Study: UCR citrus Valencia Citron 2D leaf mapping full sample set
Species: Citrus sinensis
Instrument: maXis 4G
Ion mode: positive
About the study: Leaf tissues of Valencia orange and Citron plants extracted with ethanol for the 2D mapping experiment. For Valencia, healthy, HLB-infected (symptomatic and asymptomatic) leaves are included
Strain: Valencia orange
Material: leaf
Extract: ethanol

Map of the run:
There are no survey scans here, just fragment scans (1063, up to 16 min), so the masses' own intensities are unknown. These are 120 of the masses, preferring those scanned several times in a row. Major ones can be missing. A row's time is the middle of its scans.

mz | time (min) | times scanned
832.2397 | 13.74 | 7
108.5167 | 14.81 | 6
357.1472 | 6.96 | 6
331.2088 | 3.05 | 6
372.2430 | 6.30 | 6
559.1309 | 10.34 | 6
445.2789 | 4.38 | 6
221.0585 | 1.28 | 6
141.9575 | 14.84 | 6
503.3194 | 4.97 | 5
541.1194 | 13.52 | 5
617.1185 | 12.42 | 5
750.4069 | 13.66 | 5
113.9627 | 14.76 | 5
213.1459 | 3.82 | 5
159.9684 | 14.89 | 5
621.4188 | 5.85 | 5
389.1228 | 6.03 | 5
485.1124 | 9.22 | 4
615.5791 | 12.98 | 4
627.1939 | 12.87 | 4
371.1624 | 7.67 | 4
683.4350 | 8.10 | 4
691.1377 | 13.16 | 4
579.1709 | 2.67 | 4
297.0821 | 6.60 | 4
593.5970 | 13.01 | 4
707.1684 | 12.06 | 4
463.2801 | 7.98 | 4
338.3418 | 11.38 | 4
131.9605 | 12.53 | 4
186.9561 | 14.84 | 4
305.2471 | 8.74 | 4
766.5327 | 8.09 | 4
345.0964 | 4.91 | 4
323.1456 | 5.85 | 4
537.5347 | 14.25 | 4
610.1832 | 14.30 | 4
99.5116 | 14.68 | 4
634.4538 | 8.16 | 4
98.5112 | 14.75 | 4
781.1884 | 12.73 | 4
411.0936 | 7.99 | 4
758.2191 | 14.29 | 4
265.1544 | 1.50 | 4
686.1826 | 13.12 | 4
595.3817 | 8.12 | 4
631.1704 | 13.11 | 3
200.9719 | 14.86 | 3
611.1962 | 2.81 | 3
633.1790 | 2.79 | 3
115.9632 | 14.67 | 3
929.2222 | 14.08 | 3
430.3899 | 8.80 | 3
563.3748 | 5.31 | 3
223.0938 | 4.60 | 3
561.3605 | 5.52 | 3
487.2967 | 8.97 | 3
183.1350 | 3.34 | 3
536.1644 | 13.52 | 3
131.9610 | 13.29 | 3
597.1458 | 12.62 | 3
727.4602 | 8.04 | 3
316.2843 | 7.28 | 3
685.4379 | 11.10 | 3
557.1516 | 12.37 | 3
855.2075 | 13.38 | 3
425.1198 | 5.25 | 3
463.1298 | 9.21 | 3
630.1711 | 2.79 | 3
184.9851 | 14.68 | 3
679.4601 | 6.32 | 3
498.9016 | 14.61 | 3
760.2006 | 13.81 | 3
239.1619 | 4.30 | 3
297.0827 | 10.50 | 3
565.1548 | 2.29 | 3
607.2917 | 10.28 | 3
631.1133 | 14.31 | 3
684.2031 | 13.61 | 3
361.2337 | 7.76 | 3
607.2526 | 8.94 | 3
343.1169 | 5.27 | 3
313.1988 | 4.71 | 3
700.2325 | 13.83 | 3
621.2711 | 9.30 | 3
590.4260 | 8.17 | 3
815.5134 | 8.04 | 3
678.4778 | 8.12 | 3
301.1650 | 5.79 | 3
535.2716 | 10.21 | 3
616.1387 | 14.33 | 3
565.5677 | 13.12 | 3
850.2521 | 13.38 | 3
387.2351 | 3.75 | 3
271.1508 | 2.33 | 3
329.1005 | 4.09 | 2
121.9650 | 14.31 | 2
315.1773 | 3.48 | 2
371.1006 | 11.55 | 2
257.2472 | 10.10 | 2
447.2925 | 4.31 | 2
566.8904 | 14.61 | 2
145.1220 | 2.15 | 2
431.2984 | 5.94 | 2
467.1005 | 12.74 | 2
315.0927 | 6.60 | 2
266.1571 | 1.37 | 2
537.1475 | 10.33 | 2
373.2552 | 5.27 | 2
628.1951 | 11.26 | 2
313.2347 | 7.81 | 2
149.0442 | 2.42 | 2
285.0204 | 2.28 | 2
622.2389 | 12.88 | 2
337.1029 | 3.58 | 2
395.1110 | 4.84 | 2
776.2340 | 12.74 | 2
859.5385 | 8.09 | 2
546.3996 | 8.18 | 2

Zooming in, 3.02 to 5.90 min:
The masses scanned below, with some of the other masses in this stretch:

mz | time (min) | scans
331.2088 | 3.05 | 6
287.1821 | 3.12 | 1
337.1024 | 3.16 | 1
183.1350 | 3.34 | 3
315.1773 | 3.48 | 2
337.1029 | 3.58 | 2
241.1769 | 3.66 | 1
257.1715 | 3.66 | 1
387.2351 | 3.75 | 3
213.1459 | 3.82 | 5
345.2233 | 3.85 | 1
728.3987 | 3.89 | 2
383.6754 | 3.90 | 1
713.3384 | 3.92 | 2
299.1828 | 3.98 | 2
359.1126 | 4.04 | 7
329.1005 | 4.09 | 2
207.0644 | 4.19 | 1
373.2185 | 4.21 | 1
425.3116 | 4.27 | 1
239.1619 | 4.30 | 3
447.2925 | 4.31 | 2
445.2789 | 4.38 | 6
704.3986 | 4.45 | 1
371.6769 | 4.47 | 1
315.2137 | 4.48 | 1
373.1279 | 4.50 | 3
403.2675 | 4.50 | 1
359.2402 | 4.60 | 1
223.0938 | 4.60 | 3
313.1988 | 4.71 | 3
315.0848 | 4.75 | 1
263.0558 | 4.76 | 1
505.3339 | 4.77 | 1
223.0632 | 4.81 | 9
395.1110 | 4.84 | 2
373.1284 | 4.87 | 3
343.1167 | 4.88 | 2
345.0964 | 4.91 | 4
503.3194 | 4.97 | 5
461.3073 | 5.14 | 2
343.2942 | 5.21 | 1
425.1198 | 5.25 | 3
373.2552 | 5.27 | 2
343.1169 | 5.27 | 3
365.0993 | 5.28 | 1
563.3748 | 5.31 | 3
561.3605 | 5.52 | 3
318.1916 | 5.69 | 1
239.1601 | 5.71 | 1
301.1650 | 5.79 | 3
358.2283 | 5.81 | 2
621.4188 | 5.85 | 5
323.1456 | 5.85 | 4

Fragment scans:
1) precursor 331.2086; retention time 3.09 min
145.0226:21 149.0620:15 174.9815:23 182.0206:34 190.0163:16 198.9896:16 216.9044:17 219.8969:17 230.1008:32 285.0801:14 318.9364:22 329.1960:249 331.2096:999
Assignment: Composition C15H32NaO6+; not identified further. This ion alone may not settle the call.

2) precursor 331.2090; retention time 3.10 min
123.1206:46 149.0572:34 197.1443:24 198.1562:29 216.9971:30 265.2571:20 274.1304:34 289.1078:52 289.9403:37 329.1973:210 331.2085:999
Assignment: Composition C15H32NaO6+; not identified further. This ion alone may not settle the call.

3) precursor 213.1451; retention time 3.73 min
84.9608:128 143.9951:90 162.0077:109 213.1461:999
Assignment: Ion formula probably C10H22NaO3+. This ion alone may not settle the call.

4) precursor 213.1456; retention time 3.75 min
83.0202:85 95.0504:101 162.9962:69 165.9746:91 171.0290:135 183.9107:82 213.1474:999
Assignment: Ion formula probably C10H22NaO3+. This ion alone may not settle the call.

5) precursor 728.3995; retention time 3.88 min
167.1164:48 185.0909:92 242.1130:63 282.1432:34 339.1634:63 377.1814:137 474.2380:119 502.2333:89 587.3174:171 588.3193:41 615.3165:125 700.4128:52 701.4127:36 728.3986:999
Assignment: Ion formula probably C36H54N7O9+. Estimated probability 0.52.
Ranked candidates for C36H53N7O9 [M+H]+: CC(C)CC1NC(=O)C(Cc2ccc(O)cc2)NC(=O)CNC(=O)C(CO)NC(=O)C2CCCN2C(=O)C2CCCN2C(=O)C(CC(C)C)NC1=O, p=38%; not listed, p=62%
Peak formulas, by exact mass: m/z 167.1164 C9H15N2O+; m/z 185.0909 C8H13N2O3+; m/z 728.3986 precursor

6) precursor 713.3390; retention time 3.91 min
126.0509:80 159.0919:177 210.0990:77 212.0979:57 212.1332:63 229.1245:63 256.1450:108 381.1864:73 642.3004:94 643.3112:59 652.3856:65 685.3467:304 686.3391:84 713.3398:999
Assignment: Ion C37H45N8O7+, likely [M+H]+ of C37H44N8O7; structure open. Estimated probability 0.89. Likely class: Carboxylic acids and derivatives. A better scan would help confirm this.
Ranked candidates for C37H44N8O7 [M+H]+: CC1NC(=O)CNC(=O)CNC(=O)C(Cc2ccccc2)NC(=O)C(Cc2c[nH]c3ccccc23)NC(=O)C2CCCN2C(=O)C2CCCN2C1=O (in silico), p=17%; not listed, p=83%
Peak formulas, by exact mass: m/z 159.0919 C10H11N2+; m/z 210.0990 C8H12N5O2+; m/z 642.3004 C34H40N7O6+ (C3H5NO lost); m/z 685.3467 C36H45N8O6+ (CO lost); m/z 713.3398 precursor

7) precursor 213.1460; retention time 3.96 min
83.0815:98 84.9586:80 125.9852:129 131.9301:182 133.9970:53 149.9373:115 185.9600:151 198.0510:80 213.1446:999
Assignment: Composition C10H22NaO3+; not identified further. This ion alone may not settle the call.

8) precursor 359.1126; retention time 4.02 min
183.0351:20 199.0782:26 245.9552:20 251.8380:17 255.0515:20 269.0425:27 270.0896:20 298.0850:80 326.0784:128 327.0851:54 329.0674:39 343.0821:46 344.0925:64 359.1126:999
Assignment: Ion C19H19O7+, likely [M+H]+ of C19H18O7; structure open.

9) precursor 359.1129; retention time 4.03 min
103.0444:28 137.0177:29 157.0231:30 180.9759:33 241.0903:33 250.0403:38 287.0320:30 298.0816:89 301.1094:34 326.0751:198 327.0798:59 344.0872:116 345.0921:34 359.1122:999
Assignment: Ion C19H19O7+, likely [M+H]+ of C19H18O7; structure open.

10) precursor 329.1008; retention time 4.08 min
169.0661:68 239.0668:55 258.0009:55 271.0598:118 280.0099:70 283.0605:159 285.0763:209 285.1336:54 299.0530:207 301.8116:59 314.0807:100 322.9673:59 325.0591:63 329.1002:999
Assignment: Ion C18H17O6+, likely [M+H]+ of C18H16O6; structure open.

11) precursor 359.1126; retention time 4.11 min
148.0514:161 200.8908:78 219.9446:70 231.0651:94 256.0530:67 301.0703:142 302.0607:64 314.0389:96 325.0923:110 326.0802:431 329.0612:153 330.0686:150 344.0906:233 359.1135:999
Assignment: Ion C19H19O7+, likely [M+H]+ of C19H18O7; structure open. Estimated probability 0.86. Likely class: Flavonoids.
Ranked candidates for C19H18O7 [M+H]+: COc1ccc(-c2coc3c(OC)c(O)c(OC)cc3c2=O)cc1OC, p=4%; 3-hydroxy-5,6,7,8-tetramethoxy-2-phenylchromen-4-one, COc1c(OC)c(OC)c2c(=O)c(O)c(-c3ccccc3)oc2c1OC, p=3%; COc1ccc(-c2coc3cc(OC)c(O)c(OC)c3c2=O)cc1OC, p=3%; not listed, p=90%
Peak formulas, by exact mass: m/z 231.0651 C13H11O4+ (C6H8O3 lost); m/z 301.0703 C16H13O6+ (C3H6O lost); m/z 359.1135 precursor

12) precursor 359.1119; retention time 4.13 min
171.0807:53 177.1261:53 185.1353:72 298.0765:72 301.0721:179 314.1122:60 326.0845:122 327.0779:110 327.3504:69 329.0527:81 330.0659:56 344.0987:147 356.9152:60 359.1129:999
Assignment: Composition C19H19O7+; not identified further. A better scan would help confirm this.

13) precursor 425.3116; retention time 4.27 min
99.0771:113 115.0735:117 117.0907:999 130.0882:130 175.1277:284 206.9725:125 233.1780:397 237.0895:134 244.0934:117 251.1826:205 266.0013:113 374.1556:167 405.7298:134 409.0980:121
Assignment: [M+H]+ of C21H44O8, probably PPG (7), CC(O)COC(C)COC(C)COC(C)COC(C)COC(C)COC(C)CO. Much of the strong signal is not assigned to this ion.

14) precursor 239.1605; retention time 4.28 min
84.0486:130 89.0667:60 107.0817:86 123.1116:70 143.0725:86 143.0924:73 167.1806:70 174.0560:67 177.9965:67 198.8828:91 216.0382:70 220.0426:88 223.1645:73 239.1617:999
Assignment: Composition C12H24NaO3+; not identified further. This ion alone may not settle the call.

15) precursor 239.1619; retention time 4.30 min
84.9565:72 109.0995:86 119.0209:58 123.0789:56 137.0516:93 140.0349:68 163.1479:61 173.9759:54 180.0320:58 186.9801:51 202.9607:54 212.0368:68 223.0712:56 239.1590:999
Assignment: Composition C12H24NaO3+; not identified further. This ion alone may not settle the call.

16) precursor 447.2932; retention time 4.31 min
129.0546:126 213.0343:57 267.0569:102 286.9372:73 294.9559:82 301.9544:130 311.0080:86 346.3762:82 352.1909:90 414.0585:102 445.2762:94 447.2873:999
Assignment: Comes out with scan 13, and the two masses fit one molecule, C21H44O8, as [M+H]+ there and [M+Na]+ here. That would make the ion C21H44NaO8+.

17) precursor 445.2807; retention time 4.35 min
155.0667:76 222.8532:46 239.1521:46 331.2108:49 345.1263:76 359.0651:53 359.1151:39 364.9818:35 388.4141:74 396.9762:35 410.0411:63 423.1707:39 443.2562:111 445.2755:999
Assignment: Ion formula probably C21H42NaO8+. This ion alone may not settle the call.

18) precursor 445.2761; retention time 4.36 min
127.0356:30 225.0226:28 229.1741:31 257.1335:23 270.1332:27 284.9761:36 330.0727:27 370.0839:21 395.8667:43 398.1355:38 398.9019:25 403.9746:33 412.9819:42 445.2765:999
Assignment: Ion formula probably C21H42NaO8+. This ion alone may not settle the call.

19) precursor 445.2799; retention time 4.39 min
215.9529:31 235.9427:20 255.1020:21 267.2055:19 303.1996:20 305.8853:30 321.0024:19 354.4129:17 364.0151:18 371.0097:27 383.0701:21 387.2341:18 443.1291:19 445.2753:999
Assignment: Ion formula probably C21H42NaO8+. This ion alone may not settle the call.

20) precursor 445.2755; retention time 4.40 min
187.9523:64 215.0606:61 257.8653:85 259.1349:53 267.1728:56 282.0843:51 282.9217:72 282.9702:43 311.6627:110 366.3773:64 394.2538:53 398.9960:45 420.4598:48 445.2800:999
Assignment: Ion formula probably C21H42NaO8+. This ion alone may not settle the call.

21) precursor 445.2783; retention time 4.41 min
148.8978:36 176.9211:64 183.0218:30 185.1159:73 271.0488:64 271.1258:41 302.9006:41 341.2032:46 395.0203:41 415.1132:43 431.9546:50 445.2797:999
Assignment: Ion formula probably C21H42NaO8+. This ion alone may not settle the call.

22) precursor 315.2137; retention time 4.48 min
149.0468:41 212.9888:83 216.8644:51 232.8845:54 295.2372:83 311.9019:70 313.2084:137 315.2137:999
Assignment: Composition C15H32NaO5+; not identified further. This ion alone may not settle the call.

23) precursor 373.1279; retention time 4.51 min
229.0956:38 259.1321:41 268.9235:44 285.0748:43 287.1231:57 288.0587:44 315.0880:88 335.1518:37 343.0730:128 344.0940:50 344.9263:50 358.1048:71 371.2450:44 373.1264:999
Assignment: Ion formula probably C20H21O7+.

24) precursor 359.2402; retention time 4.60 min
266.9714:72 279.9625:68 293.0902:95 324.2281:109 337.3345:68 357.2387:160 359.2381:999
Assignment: Ion formula probably C17H36NaO6+. This ion alone may not settle the call.

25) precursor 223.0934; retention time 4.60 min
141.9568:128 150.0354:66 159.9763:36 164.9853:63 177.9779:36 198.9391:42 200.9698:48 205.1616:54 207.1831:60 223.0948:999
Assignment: Composition C10H16NaO4+; not identified further. This ion alone may not settle the call.

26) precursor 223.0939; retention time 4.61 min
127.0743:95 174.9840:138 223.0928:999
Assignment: Composition C10H16NaO4+; not identified further. This ion alone may not settle the call.

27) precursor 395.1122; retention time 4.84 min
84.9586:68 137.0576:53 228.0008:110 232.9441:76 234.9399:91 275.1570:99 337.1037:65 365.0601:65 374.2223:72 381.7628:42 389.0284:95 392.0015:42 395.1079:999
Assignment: Ion formula probably C20H20NaO7+. A better scan would help confirm this.

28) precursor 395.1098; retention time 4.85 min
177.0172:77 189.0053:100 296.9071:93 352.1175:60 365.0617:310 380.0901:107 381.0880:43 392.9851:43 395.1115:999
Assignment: Tentatively Tangeritin, COc1ccc(-c2cc(=O)c3c(OC)c(OC)c(OC)c(OC)c3o2)cc1 (C20H20O7, [M+Na]+).

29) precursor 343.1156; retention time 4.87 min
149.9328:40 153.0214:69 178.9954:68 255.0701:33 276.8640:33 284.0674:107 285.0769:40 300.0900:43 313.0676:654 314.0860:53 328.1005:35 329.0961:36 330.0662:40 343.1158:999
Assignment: Ion C19H19O6+, likely [M+H]+ of C19H18O6; structure open. A better scan would help confirm this. Estimated probability 0.85.
Ranked candidates for C19H18O6 [M+H]+: 6-Demethoxytangeretin, COc1ccc(-c2cc(=O)c3c(OC)cc(OC)c(OC)c3o2)cc1, p=13%; not listed, p=87%
Peak formulas, by exact mass: m/z 285.0769 C16H13O5+ (C3H6O lost); m/z 313.0676 C17H13O6+ (C2H6 lost); m/z 343.1158 precursor

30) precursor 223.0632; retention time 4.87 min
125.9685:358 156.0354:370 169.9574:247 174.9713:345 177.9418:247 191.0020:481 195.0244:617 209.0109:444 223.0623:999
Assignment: Likely iron adduct ion: FeC7H19O4+. A better scan would help confirm this. Estimated probability 0.77.

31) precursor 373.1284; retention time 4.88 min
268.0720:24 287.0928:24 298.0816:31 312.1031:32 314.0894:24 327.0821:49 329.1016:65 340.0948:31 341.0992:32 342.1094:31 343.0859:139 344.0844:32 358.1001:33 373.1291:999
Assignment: Appears at about the same time as scan 28, and the two masses fit one molecule, C20H20O7, as [M+Na]+ there and [M+H]+ here. That would make the ion C20H21O7+.

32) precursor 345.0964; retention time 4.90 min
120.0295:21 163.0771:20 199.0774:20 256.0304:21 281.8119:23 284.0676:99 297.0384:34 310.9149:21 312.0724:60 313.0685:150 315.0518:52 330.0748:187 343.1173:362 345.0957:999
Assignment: Ion C18H17O7+, likely [M+H]+ of C18H16O7; structure open.

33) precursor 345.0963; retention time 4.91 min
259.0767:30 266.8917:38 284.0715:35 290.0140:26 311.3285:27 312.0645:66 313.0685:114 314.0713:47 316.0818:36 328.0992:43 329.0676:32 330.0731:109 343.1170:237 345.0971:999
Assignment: Composition C18H17O7+; not identified further. A better scan would help confirm this.

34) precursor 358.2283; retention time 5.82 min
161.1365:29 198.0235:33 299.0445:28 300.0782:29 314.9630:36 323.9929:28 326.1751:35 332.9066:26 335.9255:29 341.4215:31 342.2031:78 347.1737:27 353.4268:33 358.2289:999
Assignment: Ion formula probably C24H28N3+. A better scan would help confirm this.

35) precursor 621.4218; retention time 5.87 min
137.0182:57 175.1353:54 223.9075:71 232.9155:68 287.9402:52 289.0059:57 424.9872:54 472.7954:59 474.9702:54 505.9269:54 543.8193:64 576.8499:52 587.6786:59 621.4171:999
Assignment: Ion formula probably C30H62NaO11+. This ion alone may not settle the call.

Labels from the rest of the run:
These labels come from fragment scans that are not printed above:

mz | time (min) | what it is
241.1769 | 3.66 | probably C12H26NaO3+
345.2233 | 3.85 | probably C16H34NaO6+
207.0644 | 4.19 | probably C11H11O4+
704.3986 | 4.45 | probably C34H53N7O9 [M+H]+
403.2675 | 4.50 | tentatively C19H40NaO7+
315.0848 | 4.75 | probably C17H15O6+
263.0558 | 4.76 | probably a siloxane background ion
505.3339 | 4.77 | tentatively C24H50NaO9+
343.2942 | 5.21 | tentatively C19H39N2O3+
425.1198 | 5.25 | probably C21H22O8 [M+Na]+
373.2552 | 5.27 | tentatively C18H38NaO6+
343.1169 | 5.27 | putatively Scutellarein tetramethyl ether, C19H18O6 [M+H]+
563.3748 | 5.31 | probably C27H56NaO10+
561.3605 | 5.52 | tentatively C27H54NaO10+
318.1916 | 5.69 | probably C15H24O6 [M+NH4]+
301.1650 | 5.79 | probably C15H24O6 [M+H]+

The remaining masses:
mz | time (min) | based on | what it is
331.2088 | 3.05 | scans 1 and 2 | probably C15H32NaO6+
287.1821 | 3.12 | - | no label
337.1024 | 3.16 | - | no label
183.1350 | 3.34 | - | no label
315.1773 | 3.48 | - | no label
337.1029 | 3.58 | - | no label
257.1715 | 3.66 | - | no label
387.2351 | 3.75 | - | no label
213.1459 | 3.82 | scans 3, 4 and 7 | tentatively C10H22NaO3+
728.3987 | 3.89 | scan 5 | tentatively C36H54N7O9+
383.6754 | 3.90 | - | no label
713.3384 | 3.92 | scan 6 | probably C37H44N8O7 [M+H]+
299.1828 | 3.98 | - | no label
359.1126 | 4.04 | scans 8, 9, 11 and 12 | probably C19H18O7 [M+H]+
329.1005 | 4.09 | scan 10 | probably C18H16O6 [M+H]+
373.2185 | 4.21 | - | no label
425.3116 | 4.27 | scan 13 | likely PPG (7), C21H44O8 [M+H]+ (the spectrum may be mixed), usually a lab contaminant
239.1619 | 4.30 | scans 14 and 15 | probably C12H24NaO3+
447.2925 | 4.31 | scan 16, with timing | probably [M+Na]+ of the molecule that gives 425.3116 (likely PPG (7)), usually a lab contaminant
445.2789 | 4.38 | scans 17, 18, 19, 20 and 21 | tentatively C21H42NaO8+
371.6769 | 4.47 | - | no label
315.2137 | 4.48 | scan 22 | probably C15H32NaO5+
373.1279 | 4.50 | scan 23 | tentatively C20H21O7+
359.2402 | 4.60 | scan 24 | tentatively C17H36NaO6+
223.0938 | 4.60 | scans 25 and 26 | probably C10H16NaO4+
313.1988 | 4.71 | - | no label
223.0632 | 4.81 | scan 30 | probably an iron adduct ion
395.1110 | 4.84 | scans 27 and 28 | tentatively Tangeritin, C20H20O7 [M+Na]+
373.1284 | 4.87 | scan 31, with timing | probably [M+H]+ of the molecule that gives 395.1110 (tentatively Tangeritin)
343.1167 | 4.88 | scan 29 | probably C19H18O6 [M+H]+
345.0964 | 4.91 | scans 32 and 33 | probably C18H16O7 [M+H]+
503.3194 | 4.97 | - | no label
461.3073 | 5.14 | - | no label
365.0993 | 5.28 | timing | probably [M+Na]+ of the molecule that gives 343.1169 (putatively Scutellarein tetramethyl ether)
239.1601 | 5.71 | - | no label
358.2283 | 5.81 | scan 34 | tentatively C24H28N3+
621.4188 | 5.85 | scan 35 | tentatively C30H62NaO11+
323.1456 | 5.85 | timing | probably [M+Na]+ of the molecule that gives 301.1650 (C15H24O6)

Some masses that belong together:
- At 4.27 min, 2 masses probably come from one molecule, likely PPG (7) (C21H44O8), usually a lab contaminant: 425.3116 [M+H]+ and 447.2925 [M+Na]+.
- At 4.84 min, 2 masses probably come from one molecule, tentatively Tangeritin (C20H20O7): 395.1110 [M+Na]+ and 373.1284 [M+H]+.
- At 5.27 min, 2 masses probably come from one molecule, putatively Scutellarein tetramethyl ether (C19H18O6): 343.1169 [M+H]+ and 365.0993 [M+Na]+.
- At 5.79 min, 2 masses probably come from one molecule, C15H24O6: 301.1650 [M+H]+ and 323.1456 [M+Na]+.